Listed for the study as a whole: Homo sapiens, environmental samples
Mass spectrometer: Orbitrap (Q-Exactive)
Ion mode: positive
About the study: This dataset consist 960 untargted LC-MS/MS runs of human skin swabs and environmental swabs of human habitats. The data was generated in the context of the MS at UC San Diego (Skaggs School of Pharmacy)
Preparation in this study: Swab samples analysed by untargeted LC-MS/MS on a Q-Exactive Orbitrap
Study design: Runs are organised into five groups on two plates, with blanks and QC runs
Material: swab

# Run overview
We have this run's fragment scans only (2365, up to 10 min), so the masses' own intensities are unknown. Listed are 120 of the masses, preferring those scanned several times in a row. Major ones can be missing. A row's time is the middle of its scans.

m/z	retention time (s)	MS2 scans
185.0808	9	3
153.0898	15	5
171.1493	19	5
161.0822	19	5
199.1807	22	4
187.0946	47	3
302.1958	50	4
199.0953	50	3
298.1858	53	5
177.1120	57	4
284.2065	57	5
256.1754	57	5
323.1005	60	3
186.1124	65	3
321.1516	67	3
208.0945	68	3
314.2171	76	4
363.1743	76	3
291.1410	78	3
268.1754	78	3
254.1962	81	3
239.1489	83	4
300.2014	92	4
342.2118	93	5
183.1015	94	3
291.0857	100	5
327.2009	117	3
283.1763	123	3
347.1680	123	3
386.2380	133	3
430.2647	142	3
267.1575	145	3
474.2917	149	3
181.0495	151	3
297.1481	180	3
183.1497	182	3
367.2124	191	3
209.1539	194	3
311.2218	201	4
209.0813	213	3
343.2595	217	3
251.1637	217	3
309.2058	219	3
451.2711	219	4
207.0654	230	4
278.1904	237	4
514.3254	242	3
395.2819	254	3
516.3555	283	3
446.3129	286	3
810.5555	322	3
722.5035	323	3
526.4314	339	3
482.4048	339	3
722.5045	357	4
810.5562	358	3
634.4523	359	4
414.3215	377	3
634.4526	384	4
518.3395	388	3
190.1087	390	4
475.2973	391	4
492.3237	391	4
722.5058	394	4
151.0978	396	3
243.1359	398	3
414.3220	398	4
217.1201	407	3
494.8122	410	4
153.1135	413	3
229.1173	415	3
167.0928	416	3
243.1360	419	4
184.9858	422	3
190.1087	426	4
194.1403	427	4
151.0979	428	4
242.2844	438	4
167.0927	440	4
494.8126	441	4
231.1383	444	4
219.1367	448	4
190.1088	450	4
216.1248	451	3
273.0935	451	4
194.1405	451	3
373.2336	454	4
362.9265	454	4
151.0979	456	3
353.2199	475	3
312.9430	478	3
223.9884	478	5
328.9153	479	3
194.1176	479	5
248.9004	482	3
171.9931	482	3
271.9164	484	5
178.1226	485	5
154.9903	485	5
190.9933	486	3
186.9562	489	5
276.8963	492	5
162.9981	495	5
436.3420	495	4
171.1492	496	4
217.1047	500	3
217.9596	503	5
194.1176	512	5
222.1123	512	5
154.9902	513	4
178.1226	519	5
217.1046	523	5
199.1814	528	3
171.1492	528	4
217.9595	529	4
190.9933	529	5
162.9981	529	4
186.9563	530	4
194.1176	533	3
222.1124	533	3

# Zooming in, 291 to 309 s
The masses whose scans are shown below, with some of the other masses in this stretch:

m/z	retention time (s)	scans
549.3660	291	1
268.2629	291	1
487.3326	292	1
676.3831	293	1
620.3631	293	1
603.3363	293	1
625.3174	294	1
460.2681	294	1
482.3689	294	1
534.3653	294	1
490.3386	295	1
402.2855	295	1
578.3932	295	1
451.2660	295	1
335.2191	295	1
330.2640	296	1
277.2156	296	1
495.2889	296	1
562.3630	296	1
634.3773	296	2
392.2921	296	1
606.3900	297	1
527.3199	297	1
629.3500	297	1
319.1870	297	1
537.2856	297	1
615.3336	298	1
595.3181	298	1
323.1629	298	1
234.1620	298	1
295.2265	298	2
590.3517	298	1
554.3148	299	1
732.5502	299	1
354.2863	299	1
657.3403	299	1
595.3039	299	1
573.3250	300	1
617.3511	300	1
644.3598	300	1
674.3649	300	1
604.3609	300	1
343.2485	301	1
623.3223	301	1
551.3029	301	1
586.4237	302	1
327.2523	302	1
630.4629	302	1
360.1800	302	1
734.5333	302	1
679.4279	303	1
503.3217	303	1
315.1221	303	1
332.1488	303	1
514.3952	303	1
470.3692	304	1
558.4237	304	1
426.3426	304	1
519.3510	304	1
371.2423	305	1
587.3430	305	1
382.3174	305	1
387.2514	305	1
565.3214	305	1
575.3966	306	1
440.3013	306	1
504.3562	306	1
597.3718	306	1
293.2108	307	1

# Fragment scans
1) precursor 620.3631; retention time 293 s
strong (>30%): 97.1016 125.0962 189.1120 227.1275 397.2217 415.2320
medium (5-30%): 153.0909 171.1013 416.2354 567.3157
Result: Ion formula probably C30H54NO12+.
Fragment ions: 567.3157 = C30H47O10+; 415.2320 = C21H35O8+; 397.2217 = C21H33O7+; 227.1275 = C12H19O4+; 189.1120 = C9H17O4+; 171.1013 = C9H15O3+; 153.0909 = C9H13O2+; 125.0962 = C8H13O+; 97.1016 = C7H13+

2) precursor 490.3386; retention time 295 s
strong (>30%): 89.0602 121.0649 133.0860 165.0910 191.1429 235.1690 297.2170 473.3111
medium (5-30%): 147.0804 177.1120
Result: C25H48NO8+; most likely C25H44O8 as [M+NH4]+. No structure assigned.
Candidates for C25H44O8 [M+NH4]+, with the chance of each: 0.12 CCC(C)(C)c1ccc(OCCOCCOCCOCCOCCOCCOCCO)cc1 (in silico); 0.88 other
Fragment ions: 473.3111 = C25H45O8+; 235.1690 = C15H23O2+; 191.1429 = C13H19O+; 177.1120 = C8H17O4+; 165.0910 = C10H13O2+; 147.0804 = C10H11O+; 121.0649 = C8H9O+; 89.0602 = C4H9O2+

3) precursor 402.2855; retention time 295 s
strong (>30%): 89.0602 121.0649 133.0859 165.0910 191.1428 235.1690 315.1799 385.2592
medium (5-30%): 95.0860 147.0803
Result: C21H40NO6+; most likely C21H36O6 as [M+NH4]+. No structure assigned.
Candidates for C21H36O6 [M+NH4]+, with the chance of each: 0.11 CCC(C)(C)c1ccc(OCCOCCOCCOCCOCCO)cc1; 0.89 other
Fragment ions: 385.2592 = C21H37O6+; 315.1799 = C16H27O6+; 191.1428 = C13H19O+; 165.0910 = C10H13O2+; 147.0803 = C10H11O+; 121.0649 = C8H9O+; 95.0860 = C7H11+

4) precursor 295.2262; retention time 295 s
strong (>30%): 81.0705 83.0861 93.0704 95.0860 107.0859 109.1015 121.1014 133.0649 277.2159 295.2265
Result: Composition C18H31O3+; not identified further.
Fragment ions: 295.2265 = C18H31O3+ (precursor); 277.2159 = C18H29O2+; 133.0649 = C9H9O+; 121.1014 = C9H13+; 109.1015 = C8H13+; 107.0859 = C8H11+; 95.0860 = C7H11+; 93.0704 = C7H9+; 83.0861 = C6H11+; 81.0705 = C6H9+

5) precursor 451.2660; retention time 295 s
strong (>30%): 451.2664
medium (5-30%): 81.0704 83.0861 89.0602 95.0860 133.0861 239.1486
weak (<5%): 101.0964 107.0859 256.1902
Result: C23H40NaO7+; most likely C23H40O7 as [M+Na]+. No structure assigned. This ion alone may not settle the call.
Fragment ions: 451.2664 = C23H40NaO7+ (precursor); 239.1486 = C10H23O6+; 107.0859 = C8H11+; 101.0964 = C6H13O+; 95.0860 = C7H11+; 89.0602 = C4H9O2+; 83.0861 = C6H11+; 81.0704 = C6H9+

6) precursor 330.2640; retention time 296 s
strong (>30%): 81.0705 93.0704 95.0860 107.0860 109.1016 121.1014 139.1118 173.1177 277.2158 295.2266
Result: Composition C18H36NO4+; not identified further.
Fragment ions: 295.2266 = C18H31O3+; 277.2158 = C18H29O2+; 173.1177 = C9H17O3+; 139.1118 = C9H15O+; 121.1014 = C9H13+; 109.1016 = C8H13+; 107.0860 = C8H11+; 95.0860 = C7H11+; 93.0704 = C7H9+; 81.0705 = C6H9+

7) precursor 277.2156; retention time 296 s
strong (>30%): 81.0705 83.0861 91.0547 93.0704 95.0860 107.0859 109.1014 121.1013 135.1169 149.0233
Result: [M+H]+ of C18H28O2. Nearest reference: FA 18:4; the fit is partial.
Fragment ions: 135.1169 = C10H15+; 121.1013 = C9H13+; 109.1014 = C8H13+; 107.0859 = C8H11+; 95.0860 = C7H11+; 93.0704 = C7H9+; 91.0547 = C7H7+; 83.0861 = C6H11+; 81.0705 = C6H9+

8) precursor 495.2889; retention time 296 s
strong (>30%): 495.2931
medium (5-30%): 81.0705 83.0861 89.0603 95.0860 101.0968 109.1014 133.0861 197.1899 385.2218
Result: By mass alone: 109.1014 C8H13+, 101.0968 C6H13O+, 95.0860 C7H11+, 89.0603 C4H9O2+, 83.0861 C6H11+, 81.0705 C6H9+. Commonly read as 89.0603 (polyethylene glycol unit), though other structures fit.

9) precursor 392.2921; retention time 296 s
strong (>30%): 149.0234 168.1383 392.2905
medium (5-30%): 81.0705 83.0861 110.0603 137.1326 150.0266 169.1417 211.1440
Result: Ion formula probably C22H38N3O3+. A better scan would help confirm this.
Fragment ions: 392.2905 = C22H38N3O3+ (precursor); 211.1440 = C11H19N2O2+; 168.1383 = C10H18NO+; 149.0234 = C8H5O3+; 137.1326 = C10H17+; 110.0603 = C6H8NO+; 83.0861 = C6H11+; 81.0705 = C6H9+

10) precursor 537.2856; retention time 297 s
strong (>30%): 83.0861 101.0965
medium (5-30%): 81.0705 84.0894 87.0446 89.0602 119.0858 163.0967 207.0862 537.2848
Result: By mass alone: 119.0858 C9H11+, 101.0965 C6H13O+, 89.0602 C4H9O2+, 87.0446 C4H7O2+, 83.0861 C6H11+, 81.0705 C6H9+. Ranked ion formulas (unconfirmed): C32H41O7+ 0.38.

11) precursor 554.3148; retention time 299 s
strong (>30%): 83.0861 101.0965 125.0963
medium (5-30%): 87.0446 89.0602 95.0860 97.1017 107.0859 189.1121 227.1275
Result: By mass alone: 125.0963 C8H13O+, 107.0859 C8H11+, 101.0965 C6H13O+, 97.1017 C7H13+, 95.0860 C7H11+, 89.0602 C4H9O2+, 87.0446 C4H7O2+, 83.0861 C6H11+. Commonly read as 89.0602 (polyethylene glycol unit), though other structures fit. Ranked ion formulas (unconfirmed): C29H48NO7S+ 0.37; C25H48NO12+ 0.09.

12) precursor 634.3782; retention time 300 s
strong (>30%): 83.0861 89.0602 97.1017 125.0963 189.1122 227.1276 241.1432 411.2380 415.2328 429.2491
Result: Ion formula probably C31H56NO12+.
Fragment ions: 429.2491 = C22H37O8+; 415.2328 = C21H35O8+; 411.2380 = C22H35O7+; 241.1432 = C13H21O4+; 227.1276 = C12H19O4+; 189.1122 = C9H17O4+; 125.0963 = C8H13O+; 97.1017 = C7H13+; 89.0602 = C4H9O2+; 83.0861 = C6H11+

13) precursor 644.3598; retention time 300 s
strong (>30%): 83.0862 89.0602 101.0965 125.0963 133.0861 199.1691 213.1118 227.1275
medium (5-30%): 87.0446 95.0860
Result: By mass alone: 125.0963 C8H13O+, 101.0965 C6H13O+, 95.0860 C7H11+, 89.0602 C4H9O2+, 87.0446 C4H7O2+, 83.0862 C6H11+. Commonly read as 89.0602 (polyethylene glycol unit), though other structures fit.

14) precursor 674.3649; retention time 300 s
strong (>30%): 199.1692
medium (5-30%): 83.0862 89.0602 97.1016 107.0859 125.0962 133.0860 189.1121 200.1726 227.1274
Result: By mass alone: 125.0962 C8H13O+, 107.0859 C8H11+, 97.1016 C7H13+, 89.0602 C4H9O2+, 83.0862 C6H11+. Commonly read as 89.0602 (polyethylene glycol unit), though other structures fit.

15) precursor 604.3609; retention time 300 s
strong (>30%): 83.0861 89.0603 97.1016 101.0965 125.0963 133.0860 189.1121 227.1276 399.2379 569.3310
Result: Ranked ion formulas (unconfirmed): C30H55NO9P+ 0.58. If right, neutral C30H54NO9P, [M+H]+. Assuming C30H55NO9P+: assigned ions: 227.1276 C12H19O4+, 189.1121 C9H17O4+, 125.0963 C8H13O+, 101.0965 C6H13O+, 97.1016 C7H13+, 89.0603 C4H9O2+, 83.0861 C6H11+.

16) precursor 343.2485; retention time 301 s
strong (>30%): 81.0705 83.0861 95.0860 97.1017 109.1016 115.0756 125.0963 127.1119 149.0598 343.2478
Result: C19H35O5+; most likely C19H34O5 as [M+H]+. No structure assigned.
Fragment ions: 343.2478 = C19H35O5+ (precursor); 149.0598 = C9H9O2+; 127.1119 = C8H15O+; 125.0963 = C8H13O+; 115.0756 = C6H11O2+; 109.1016 = C8H13+; 97.1017 = C7H13+; 95.0860 = C7H11+; 83.0861 = C6H11+; 81.0705 = C6H9+

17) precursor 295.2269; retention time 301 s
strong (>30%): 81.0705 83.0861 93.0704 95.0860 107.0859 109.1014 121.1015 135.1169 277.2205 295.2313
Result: By mass alone: 135.1169 C10H15+, 121.1015 C9H13+, 109.1014 C8H13+, 107.0859 C8H11+, 95.0860 C7H11+, 93.0704 C7H9+, 83.0861 C6H11+, 81.0705 C6H9+.

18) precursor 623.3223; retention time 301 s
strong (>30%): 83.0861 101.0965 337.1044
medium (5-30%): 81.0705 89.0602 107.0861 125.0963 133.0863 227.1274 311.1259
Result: By mass alone: 125.0963 C8H13O+, 107.0861 C8H11+, 101.0965 C6H13O+, 89.0602 C4H9O2+, 83.0861 C6H11+, 81.0705 C6H9+. Commonly read as 89.0602 (polyethylene glycol unit), though other structures fit. Ranked ion formulas (unconfirmed): C27H52NaO14+ 0.18; C31H52NaO9S+ 0.12.

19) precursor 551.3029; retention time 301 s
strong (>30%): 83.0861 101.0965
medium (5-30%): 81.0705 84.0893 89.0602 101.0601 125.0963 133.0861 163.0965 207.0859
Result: By mass alone: 125.0963 C8H13O+, 101.0965 C6H13O+, 101.0601 C5H9O2+, 89.0602 C4H9O2+, 83.0861 C6H11+, 81.0705 C6H9+. Ranked ion formulas (unconfirmed): C30H47O7S+ 0.10.

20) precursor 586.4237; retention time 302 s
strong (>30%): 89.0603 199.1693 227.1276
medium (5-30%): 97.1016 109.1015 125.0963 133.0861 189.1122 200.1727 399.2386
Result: Ion formula probably C29H61O11+. The selected precursor is its M+1 isotope peak.

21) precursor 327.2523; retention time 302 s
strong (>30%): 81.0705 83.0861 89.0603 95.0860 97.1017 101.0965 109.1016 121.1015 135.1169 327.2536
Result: Composition C19H35O4+; not identified further.
Fragment ions: 327.2536 = C19H35O4+ (precursor); 135.1169 = C10H15+; 121.1015 = C9H13+; 109.1016 = C8H13+; 101.0965 = C6H13O+; 97.1017 = C7H13+; 95.0860 = C7H11+; 83.0861 = C6H11+; 81.0705 = C6H9+

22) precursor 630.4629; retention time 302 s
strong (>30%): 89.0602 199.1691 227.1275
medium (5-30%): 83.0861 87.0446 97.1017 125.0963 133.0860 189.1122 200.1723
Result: By mass alone: 125.0963 C8H13O+, 97.1017 C7H13+, 89.0602 C4H9O2+, 87.0446 C4H7O2+, 83.0861 C6H11+. Commonly read as 89.0602 (polyethylene glycol unit), though other structures fit.

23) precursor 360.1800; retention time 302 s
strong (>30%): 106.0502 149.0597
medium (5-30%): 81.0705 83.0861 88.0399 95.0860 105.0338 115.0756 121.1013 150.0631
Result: Ion formula probably C20H26NO5+. A better scan would help confirm this.
Fragment ions: 149.0597 = C9H9O2+; 121.1013 = C9H13+; 115.0756 = C6H11O2+; 105.0338 = C7H5O+; 95.0860 = C7H11+; 83.0861 = C6H11+; 81.0705 = C6H9+

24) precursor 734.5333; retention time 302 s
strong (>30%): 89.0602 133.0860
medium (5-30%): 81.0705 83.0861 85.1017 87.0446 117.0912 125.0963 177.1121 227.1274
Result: Ranked ion formulas (unconfirmed): C39H77NO9P+ 0.77. If right, neutral C39H76NO9P, [M+H]+. Assuming C39H77NO9P+: fragment formulas: 227.1274 C12H19O4+, 125.0963 C8H13O+, 117.0912 C6H13O2+, 87.0446 C4H7O2+, 85.1017 C6H13+, 83.0861 C6H11+, 81.0705 C6H9+.

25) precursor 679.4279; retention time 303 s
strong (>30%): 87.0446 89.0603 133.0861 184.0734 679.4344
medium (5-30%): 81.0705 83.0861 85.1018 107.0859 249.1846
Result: By mass alone: 107.0859 C8H11+, 89.0603 C4H9O2+, 87.0446 C4H7O2+, 85.1018 C6H13+, 83.0861 C6H11+, 81.0705 C6H9+. Commonly read as 89.0603 (polyethylene glycol unit), though other structures fit.

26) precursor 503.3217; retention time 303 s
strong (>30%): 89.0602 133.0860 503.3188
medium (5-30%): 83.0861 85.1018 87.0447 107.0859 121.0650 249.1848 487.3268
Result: Ranked ion formulas (unconfirmed): C26H47O9+ 0.71. If right, neutral C26H46O9, [M+H]+. Assuming C26H47O9+: assigned product ions: 249.1848 C16H25O2+, 121.0650 C8H9O+, 107.0859 C8H11+, 89.0602 C4H9O2+, 87.0447 C4H7O2+, 85.1018 C6H13+, 83.0861 C6H11+.

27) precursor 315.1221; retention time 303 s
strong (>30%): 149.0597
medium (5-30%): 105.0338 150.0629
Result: [M+H]+ of C18H18O5; probably Diethylene glycol dibenzoate, O=C(OCCOCCOC(=O)c1ccccc1)c1ccccc1 or a near isomer.
Candidates for C18H18O5 [M+H]+, with the chance of each: 0.42 Diethylene glycol dibenzoate, O=C(OCCOCCOC(=O)c1ccccc1)c1ccccc1; 0.58 other
Fragment ions: 149.0597 = C9H9O2+; 105.0338 = C7H5O+

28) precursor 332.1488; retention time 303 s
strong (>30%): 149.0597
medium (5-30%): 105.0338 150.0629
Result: Elutes with scan 27, and the two masses fit one molecule, C18H18O5, as [M+H]+ there and [M+NH4]+ here. Best structure, with high confidence: Diethylene glycol dibenzoate, O=C(OCCOCCOC(=O)c1ccccc1)c1ccccc1 (C18H18O5, [M+NH4]+). Likely class: Benzene and substituted derivatives.
Candidates for C18H18O5 [M+NH4]+, with the chance of each: 0.97 Diethylene glycol dibenzoate, O=C(OCCOCCOC(=O)c1ccccc1)c1ccccc1; 0.03 other
Fragment ions: 149.0597 = C9H9O2+ (piece *CCOC(=O)c1ccccc1); 105.0338 = C7H5O+ benzoyl

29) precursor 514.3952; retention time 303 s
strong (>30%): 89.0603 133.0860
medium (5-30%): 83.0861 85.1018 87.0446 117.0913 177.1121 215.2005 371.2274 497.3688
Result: [M+NH4]+ of C25H52O9; best candidate, uncertain: CCCCCCCCCOCCOCCOCCOCCOCCOCCOCCOCCO.
Candidates for C25H52O9 [M+NH4]+, with the chance of each: 0.63 CCCCCCCCCOCCOCCOCCOCCOCCOCCOCCOCCO; 0.37 other
Fragment ions: 497.3688 = C25H53O9+; 371.2274 = C16H35O9+; 215.2005 = C13H27O2+; 177.1121 = C8H17O4+; 117.0913 = C6H13O2+; 89.0603 = C4H9O2+; 87.0446 = C4H7O2+; 85.1018 = C6H13+; 83.0861 = C6H11+

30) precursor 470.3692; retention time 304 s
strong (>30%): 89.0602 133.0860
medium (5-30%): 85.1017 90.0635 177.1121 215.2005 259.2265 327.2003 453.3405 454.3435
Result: [M+NH4]+ of C23H48O8; best candidate, uncertain: CCCCCCCCCOCCOCCOCCOCCOCCOCCOCCO.
Candidates for C23H48O8 [M+NH4]+, with the chance of each: 0.61 CCCCCCCCCOCCOCCOCCOCCOCCOCCOCCO; 0.39 other
Fragment ions: 215.2005 = C13H27O2+; 177.1121 = C8H17O4+; 89.0602 = C4H9O2+; 85.1017 = C6H13+

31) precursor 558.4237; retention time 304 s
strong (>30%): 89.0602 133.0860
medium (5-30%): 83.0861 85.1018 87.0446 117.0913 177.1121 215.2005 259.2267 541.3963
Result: [M+NH4]+ of C27H56O10; best candidate, uncertain: CCCCCCCCCOCCOCCOCCOCCOCCOCCOCCOCCOCCO. Likely class: Organooxygen compounds.
Candidates for C27H56O10 [M+NH4]+, with the chance of each: 0.68 CCCCCCCCCOCCOCCOCCOCCOCCOCCOCCOCCOCCO; 0.32 other
Fragment ions: 541.3963 = C27H57O10+; 259.2267 = C15H31O3+; 215.2005 = C13H27O2+; 177.1121 = C8H17O4+; 117.0913 = C6H13O2+; 89.0602 = C4H9O2+; 87.0446 = C4H7O2+; 85.1018 = C6H13+; 83.0861 = C6H11+

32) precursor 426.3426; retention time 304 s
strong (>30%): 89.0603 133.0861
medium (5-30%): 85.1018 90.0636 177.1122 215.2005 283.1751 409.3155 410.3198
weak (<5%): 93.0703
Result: C21H48NO7+; most likely C21H44O7 as [M+NH4]+. No structure assigned.
Candidates for C21H44O7 [M+NH4]+, with the chance of each: 0.49 CCCCCCCCCOCCOCCOCCOCCOCCOCCO; 0.51 other
Fragment ions: 409.3155 = C21H45O7+; 283.1751 = C12H27O7+; 215.2005 = C13H27O2+; 177.1122 = C8H17O4+; 93.0703 = C7H9+; 89.0603 = C4H9O2+; 85.1018 = C6H13+

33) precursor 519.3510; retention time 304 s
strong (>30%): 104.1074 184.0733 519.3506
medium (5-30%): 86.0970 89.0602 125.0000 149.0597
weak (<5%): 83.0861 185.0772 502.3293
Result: Elutes with scan 29, and the two masses fit one molecule, C25H52O9, as [M+NH4]+ there and [M+Na]+ here. Without that clue: By mass alone: 104.1074 C5H14NO+, 89.0602 C4H9O2+, 86.0970 C5H12N+. Commonly read as 104.1074 (choline), though other structures fit.

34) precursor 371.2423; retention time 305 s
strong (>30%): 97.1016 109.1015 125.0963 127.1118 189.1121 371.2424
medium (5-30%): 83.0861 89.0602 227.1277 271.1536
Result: C20H35O6+; most likely C20H34O6 as [M+H]+. No structure assigned.
Fragment ions: 371.2424 = C20H35O6+ (precursor); 271.1536 = C14H23O5+; 227.1277 = C12H19O4+; 189.1121 = C9H17O4+; 127.1118 = C8H15O+; 125.0963 = C8H13O+; 109.1015 = C8H13+; 97.1016 = C7H13+; 89.0602 = C4H9O2+; 83.0861 = C6H11+

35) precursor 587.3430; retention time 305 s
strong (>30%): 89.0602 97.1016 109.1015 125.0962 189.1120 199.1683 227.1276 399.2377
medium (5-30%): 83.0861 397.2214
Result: Ion formula probably C30H51O11+.
Fragment ions: 399.2377 = C21H35O7+; 397.2214 = C21H33O7+; 227.1276 = C12H19O4+; 189.1120 = C9H17O4+; 125.0962 = C8H13O+; 109.1015 = C8H13+; 97.1016 = C7H13+; 89.0602 = C4H9O2+; 83.0861 = C6H11+

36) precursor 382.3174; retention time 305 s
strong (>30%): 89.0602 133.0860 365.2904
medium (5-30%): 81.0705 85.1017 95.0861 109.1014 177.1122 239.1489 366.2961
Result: Tentatively 3,6,9,12,15-Pentaoxatetracosan-1-ol, CCCCCCCCCOCCOCCOCCOCCOCCO or a related isomer (C19H40O6, [M+NH4]+).
Candidates for C19H40O6 [M+NH4]+, with the chance of each: 0.32 3,6,9,12,15-Pentaoxatetracosan-1-ol, CCCCCCCCCOCCOCCOCCOCCOCCO; 0.68 other
Fragment ions: 365.2904 = C19H41O6+; 239.1489 = C10H23O6+; 177.1122 = C8H17O4+; 109.1014 = C8H13+; 95.0861 = C7H11+; 89.0602 = C4H9O2+; 85.1017 = C6H13+; 81.0705 = C6H9+

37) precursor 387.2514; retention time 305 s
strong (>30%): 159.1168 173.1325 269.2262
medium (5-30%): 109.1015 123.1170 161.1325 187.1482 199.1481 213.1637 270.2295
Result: Ion formula probably C24H35O4+.
Fragment ions: 269.2262 = C20H29+; 213.1637 = C16H21+; 199.1481 = C15H19+; 187.1482 = C14H19+; 173.1325 = C13H17+; 161.1325 = C12H17+; 159.1168 = C12H15+; 123.1170 = C9H15+; 109.1015 = C8H13+

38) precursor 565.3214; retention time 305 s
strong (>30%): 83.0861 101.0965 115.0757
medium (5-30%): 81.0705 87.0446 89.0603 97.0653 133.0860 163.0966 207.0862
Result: Ranked ion formulas (unconfirmed): C27H49O12+ 0.82. If right, neutral C27H48O12, [M+H]+. Assuming C27H49O12+: assigned ions: 207.0862 C8H15O6+, 163.0966 C7H15O4+, 115.0757 C6H11O2+, 101.0965 C6H13O+, 97.0653 C6H9O+, 89.0603 C4H9O2+, 87.0446 C4H7O2+, 83.0861 C6H11+, 81.0705 C6H9+.

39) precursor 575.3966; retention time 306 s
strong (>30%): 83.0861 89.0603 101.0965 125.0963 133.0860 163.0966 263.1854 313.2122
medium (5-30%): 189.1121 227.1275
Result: By mass alone: 125.0963 C8H13O+, 101.0965 C6H13O+, 89.0603 C4H9O2+, 83.0861 C6H11+. Commonly read as 89.0603 (polyethylene glycol unit), though other structures fit. Ranked ion formulas (unconfirmed): C34H55O7+ 0.20.

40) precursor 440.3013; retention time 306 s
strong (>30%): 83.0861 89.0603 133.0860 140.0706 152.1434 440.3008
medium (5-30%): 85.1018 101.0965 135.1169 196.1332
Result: Ranked ion formulas (unconfirmed): C24H42NO6+ 0.83. Assuming C24H42NO6+: assigned ions: 196.1332 C11H18NO2+, 152.1434 C10H18N+, 135.1169 C10H15+, 101.0965 C6H13O+, 85.1018 C6H13+, 83.0861 C6H11+.

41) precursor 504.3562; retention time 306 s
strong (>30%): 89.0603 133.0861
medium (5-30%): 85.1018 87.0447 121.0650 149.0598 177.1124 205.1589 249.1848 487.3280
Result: C26H50NO8+; most likely C26H46O8 as [M+NH4]+. No structure assigned.
Fragment ions: 487.3280 = C26H47O8+; 249.1848 = C16H25O2+; 205.1589 = C14H21O+; 177.1124 = C8H17O4+; 149.0598 = C9H9O2+; 121.0650 = C8H9O+; 89.0603 = C4H9O2+; 87.0447 = C4H7O2+; 85.1018 = C6H13+

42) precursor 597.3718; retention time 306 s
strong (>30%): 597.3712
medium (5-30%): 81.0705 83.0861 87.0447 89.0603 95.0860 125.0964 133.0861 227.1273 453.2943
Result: By mass alone: 125.0964 C8H13O+, 95.0860 C7H11+, 89.0603 C4H9O2+, 87.0447 C4H7O2+, 83.0861 C6H11+, 81.0705 C6H9+. Commonly read as 89.0603 (polyethylene glycol unit), though other structures fit.

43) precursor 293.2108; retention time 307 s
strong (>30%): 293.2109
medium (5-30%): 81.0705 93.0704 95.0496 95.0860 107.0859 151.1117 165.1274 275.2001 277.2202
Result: Composition C18H29O3+; not identified further. Likely class: Fatty Acyls.
Fragment ions: 293.2109 = C18H29O3+ (precursor); 275.2001 = C18H27O2+; 165.1274 = C11H17O+; 151.1117 = C10H15O+; 107.0859 = C8H11+; 95.0860 = C7H11+; 95.0496 = C6H7O+; 93.0704 = C7H9+; 81.0705 = C6H9+

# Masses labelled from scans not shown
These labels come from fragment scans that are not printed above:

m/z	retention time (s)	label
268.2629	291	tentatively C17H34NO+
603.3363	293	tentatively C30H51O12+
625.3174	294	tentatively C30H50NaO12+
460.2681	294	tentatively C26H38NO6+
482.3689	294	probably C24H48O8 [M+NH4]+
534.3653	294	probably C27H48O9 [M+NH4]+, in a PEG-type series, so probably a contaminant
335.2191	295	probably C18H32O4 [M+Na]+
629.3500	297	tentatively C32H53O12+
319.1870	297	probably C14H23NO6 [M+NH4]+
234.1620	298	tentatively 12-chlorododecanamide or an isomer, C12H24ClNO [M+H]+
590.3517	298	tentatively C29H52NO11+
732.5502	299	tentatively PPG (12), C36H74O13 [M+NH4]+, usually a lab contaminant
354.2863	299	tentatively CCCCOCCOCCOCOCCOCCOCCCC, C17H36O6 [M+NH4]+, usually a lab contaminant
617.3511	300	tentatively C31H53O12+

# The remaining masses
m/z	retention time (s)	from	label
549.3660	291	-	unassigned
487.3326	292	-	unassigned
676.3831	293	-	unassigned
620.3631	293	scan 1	tentatively C30H54NO12+
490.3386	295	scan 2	probably C25H44O8 [M+NH4]+, in a PEG-type series, so probably a contaminant
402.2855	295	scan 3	probably C21H36O6 [M+NH4]+, in a PEG-type series, so probably a contaminant
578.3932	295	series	probably a PEG-type polymer or detergent, in a series 44.026 Da apart in neutral mass
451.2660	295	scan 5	probably C23H40O7 [M+Na]+
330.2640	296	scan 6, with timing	probably [M+NH4]+ of the molecule that gives 335.2191 (C18H32O4)
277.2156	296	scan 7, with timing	tentatively FA 18:4 or an isomer, C18H28O2 [M+H]+, though it may just be [M+H-2H2O]+ of the molecule that gives 335.2191 (C18H32O4)
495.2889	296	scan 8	unassigned
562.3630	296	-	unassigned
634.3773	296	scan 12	tentatively C31H56NO12+
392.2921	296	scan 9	tentatively C22H38N3O3+
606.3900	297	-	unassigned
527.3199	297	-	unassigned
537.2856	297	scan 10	unassigned
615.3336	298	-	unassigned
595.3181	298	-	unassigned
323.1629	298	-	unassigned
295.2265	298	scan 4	C18H31O3+
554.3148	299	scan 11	unassigned
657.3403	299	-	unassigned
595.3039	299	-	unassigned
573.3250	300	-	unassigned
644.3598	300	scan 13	unassigned
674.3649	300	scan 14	unassigned
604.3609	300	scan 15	unassigned
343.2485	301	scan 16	probably C19H34O5 [M+H]+
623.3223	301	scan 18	unassigned
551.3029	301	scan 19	unassigned
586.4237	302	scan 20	perhaps an isotope peak of C29H61O11+
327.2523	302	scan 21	C19H35O4+
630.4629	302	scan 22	unassigned
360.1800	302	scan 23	tentatively C20H26NO5+
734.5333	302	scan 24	unassigned
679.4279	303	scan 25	unassigned
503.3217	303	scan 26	unassigned
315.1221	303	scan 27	likely Diethylene glycol dibenzoate or an isomer, C18H18O5 [M+H]+, usually a lab contaminant
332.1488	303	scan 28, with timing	probably [M+NH4]+ of the molecule that gives 315.1221 (likely Diethylene glycol dibenzoate or an isomer), usually a lab contaminant
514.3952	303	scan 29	tentatively CCCCCCCCCOCCOCCOCCOCCOCCOCCOCCOCCO, C25H52O9 [M+NH4]+, usually a lab contaminant
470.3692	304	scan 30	tentatively CCCCCCCCCOCCOCCOCCOCCOCCOCCOCCO, C23H48O8 [M+NH4]+, usually a lab contaminant
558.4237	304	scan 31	tentatively CCCCCCCCCOCCOCCOCCOCCOCCOCCOCCOCCOCCO, C27H56O10 [M+NH4]+, usually a lab contaminant
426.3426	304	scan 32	probably C21H44O7 [M+NH4]+
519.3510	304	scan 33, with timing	probably [M+Na]+ of the molecule that gives 514.3952 (tentatively CCCCCCCCCOCCOCCOCCOCCOCCOCCOCCOCCO), usually a lab contaminant
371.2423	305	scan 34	probably C20H34O6 [M+H]+
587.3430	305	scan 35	tentatively C30H51O11+
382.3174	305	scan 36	tentatively 3,6,9,12,15-Pentaoxatetracosan-1-ol or an isomer, C19H40O6 [M+NH4]+, usually a lab contaminant
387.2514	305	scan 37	tentatively C24H35O4+
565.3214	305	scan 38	unassigned
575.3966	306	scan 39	unassigned
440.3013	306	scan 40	unassigned
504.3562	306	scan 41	probably C26H46O8 [M+NH4]+
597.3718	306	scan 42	unassigned
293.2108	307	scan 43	C18H29O3+

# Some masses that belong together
- At 295 s, 2 masses probably come from one molecule, C18H32O4: 335.2191 [M+Na]+ and 330.2640 [M+NH4]+.
- At 303 s, 2 masses probably come from one molecule, likely Diethylene glycol dibenzoate or an isomer (C18H18O5), usually a lab contaminant: 315.1221 [M+H]+ and 332.1488 [M+NH4]+.
- At 303 s, 2 masses probably come from one molecule, tentatively CCCCCCCCCOCCOCCOCCOCCOCCOCCOCCOCCO (C25H52O9), usually a lab contaminant: 514.3952 [M+NH4]+ and 519.3510 [M+Na]+.